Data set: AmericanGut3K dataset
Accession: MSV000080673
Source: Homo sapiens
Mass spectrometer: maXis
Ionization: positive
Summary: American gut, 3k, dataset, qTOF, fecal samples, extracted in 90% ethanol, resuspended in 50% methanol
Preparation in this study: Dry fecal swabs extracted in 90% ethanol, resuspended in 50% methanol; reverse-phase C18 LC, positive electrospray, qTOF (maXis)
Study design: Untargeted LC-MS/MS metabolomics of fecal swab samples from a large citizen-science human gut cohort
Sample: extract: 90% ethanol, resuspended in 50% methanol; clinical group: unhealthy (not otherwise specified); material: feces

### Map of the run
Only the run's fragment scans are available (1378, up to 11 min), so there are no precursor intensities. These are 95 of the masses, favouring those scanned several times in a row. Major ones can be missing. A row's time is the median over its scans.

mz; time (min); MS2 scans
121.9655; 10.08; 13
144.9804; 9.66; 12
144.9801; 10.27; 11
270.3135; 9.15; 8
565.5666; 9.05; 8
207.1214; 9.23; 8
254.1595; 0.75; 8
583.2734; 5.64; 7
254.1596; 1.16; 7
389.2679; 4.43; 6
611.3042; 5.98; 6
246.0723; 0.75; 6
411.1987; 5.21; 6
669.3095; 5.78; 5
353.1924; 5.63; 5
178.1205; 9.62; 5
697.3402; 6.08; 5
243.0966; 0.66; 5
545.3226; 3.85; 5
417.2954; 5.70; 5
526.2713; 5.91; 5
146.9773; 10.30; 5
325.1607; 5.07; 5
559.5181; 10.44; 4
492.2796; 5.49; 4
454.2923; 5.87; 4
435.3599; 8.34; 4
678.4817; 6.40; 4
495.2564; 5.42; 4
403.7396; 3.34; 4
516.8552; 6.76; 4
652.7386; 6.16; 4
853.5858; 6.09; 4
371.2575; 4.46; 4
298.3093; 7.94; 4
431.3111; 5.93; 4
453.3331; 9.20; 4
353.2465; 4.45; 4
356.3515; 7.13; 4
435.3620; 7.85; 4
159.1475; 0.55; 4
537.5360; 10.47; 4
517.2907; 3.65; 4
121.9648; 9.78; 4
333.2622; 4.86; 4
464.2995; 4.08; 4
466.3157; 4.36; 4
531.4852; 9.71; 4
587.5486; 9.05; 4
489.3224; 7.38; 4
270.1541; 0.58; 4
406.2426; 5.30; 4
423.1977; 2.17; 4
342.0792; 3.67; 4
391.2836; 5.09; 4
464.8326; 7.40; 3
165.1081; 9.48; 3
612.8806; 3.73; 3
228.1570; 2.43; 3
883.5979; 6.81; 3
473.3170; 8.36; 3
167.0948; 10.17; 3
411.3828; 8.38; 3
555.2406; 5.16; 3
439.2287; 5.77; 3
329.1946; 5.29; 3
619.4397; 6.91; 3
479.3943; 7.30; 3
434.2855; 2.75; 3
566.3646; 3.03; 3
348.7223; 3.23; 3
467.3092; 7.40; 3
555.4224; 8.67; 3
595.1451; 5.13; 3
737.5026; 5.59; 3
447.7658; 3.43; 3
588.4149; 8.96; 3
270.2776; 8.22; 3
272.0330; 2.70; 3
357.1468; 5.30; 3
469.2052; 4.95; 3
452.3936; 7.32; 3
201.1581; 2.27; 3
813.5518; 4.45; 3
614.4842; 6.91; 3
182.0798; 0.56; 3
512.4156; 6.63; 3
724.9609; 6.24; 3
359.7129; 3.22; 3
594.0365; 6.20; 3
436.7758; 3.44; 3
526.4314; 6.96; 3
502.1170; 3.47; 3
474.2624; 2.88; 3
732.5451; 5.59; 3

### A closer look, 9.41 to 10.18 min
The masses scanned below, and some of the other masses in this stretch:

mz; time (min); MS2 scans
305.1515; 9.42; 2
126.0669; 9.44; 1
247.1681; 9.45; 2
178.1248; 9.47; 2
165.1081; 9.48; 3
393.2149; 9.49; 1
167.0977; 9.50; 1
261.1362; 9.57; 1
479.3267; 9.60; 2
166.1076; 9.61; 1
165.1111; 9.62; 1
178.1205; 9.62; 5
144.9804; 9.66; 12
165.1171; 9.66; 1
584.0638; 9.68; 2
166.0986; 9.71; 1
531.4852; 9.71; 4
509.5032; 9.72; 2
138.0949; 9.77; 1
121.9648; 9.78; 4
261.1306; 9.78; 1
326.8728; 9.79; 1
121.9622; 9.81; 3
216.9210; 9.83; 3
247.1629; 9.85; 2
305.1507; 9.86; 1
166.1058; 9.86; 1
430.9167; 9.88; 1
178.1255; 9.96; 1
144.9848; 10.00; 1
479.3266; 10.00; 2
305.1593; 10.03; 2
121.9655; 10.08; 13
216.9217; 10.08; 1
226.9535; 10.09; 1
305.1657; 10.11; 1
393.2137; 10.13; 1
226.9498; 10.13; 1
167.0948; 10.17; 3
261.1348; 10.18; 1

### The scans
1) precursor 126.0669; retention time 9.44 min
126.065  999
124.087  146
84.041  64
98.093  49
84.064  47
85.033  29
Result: Ion formula probably C5H8N3O+.

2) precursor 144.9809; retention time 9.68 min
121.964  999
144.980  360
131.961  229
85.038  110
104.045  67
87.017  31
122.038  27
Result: Ion formula probably C2H7ClO3P+. This scan alone may not settle the call. Much of the strong signal is not assigned to this ion.

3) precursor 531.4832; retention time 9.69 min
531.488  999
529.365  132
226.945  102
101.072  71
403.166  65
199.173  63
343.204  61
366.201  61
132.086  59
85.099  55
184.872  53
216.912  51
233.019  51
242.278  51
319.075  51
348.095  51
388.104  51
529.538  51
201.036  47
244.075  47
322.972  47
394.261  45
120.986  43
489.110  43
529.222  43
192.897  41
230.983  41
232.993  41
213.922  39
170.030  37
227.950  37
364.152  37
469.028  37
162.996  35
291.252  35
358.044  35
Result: Ion formula probably C32H64N2NaO2+. This ion alone may not settle the call.

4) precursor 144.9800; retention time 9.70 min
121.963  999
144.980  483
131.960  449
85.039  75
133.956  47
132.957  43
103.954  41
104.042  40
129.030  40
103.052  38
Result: Likely inorganic or metal-containing ion.

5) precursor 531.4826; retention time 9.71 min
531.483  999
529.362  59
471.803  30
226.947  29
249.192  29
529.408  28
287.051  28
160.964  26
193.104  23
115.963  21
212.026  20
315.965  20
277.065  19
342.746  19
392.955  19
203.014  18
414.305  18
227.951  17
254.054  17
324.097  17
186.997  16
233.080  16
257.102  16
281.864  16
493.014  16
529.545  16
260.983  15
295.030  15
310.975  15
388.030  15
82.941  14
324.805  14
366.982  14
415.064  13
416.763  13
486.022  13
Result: Ion formula probably C32H64N2NaO2+. This ion alone may not settle the call.

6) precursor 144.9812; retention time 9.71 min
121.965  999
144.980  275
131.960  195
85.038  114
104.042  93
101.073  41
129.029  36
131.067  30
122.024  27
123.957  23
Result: Ion formula probably C2H7ClO3P+. This scan alone may not settle the call. Much of the strong signal is not assigned to this ion.

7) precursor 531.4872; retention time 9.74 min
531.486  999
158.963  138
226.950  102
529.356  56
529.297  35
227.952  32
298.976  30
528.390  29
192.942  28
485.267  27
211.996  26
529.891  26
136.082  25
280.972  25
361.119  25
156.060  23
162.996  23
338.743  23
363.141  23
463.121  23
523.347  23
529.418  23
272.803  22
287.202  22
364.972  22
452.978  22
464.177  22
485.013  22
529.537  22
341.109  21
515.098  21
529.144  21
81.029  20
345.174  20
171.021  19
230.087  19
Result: Ion formula probably C32H64N2NaO2+. This ion alone may not settle the call.

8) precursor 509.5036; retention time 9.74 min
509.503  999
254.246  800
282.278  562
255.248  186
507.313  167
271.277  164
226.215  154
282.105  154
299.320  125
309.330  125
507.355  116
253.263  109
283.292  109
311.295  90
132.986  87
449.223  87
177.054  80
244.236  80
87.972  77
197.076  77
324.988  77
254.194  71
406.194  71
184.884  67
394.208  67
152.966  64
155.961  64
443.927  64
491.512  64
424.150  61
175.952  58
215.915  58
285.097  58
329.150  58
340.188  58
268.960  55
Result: Ion formula C32H65N2O2+; adduct and structure open. This scan alone may not settle the call.

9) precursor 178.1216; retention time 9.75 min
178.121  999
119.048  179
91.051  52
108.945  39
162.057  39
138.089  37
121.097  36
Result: Ion formula C11H16NO+; adduct and structure open. This scan alone may not settle the call.

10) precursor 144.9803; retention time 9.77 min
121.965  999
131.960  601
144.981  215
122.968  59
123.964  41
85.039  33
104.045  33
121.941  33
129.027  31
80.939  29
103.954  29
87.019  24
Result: Likely inorganic or metal-containing ion.

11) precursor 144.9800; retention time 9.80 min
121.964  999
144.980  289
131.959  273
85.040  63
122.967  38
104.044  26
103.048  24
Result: Likely inorganic or metal-containing ion.

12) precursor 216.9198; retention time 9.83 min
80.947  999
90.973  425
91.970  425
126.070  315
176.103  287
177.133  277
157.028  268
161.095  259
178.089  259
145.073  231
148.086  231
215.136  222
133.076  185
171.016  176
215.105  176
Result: Likely inorganic or metal-containing ion. This scan alone may not settle the call.

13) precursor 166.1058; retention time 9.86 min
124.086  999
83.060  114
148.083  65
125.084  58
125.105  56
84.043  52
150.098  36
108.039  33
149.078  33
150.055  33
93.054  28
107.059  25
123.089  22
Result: Fragments with one fitting formula: 124.086 C6H10N3+, 83.060 C4H7N2+.

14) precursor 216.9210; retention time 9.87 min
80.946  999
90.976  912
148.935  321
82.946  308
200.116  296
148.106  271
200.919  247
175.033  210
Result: Likely inorganic or metal-containing ion.

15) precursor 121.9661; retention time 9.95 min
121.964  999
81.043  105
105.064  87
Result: Likely inorganic or metal-containing ion. This scan alone may not settle the call.

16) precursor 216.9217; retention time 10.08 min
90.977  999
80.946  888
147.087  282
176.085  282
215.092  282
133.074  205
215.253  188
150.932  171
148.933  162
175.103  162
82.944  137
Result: Ion formula probably C5H4Cl3O3+. This scan alone may not settle the call.

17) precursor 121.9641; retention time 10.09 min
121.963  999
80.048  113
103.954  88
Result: Likely inorganic or metal-containing ion. This scan alone may not settle the call.

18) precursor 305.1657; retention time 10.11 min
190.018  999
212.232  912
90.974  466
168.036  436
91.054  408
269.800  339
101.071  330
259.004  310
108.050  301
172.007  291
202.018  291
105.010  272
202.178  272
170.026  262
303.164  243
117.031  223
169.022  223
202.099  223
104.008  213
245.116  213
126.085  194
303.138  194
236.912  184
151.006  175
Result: Fragments with one fitting formula: 101.071 C4H9N2O+, 91.054 C7H7+. Often a marker: 91.054 (benzyl or tropylium); isomers are possible.

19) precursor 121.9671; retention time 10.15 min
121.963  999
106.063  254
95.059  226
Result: Likely inorganic or metal-containing ion. This scan alone may not settle the call.

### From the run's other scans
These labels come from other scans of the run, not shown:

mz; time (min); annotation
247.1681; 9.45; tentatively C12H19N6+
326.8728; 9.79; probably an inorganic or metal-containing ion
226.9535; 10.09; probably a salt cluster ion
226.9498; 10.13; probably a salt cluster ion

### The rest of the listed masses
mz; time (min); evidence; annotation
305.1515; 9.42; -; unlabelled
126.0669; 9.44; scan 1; tentatively C5H8N3O+
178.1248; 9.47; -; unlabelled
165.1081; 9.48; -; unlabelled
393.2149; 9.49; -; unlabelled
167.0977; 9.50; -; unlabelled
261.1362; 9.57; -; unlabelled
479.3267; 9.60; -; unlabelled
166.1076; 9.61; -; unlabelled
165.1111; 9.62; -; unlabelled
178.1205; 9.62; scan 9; probably C11H16NO+
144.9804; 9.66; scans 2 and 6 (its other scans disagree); tentatively C2H7ClO3P+ (the spectrum may be mixed)
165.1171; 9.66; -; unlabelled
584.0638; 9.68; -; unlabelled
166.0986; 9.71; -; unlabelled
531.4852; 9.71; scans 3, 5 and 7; tentatively C32H64N2NaO2+
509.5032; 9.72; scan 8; probably C32H65N2O2+
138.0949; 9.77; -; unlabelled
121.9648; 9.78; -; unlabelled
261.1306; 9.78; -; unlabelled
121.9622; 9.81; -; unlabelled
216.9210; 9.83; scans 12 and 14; probably an inorganic or metal-containing ion
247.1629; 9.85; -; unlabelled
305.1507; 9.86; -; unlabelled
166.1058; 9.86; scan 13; unlabelled
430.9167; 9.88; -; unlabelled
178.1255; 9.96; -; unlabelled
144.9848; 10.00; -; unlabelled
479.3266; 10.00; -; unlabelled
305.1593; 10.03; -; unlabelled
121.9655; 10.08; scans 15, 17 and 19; probably an inorganic or metal-containing ion
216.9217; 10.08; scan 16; tentatively C5H4Cl3O3+
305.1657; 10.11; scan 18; unlabelled
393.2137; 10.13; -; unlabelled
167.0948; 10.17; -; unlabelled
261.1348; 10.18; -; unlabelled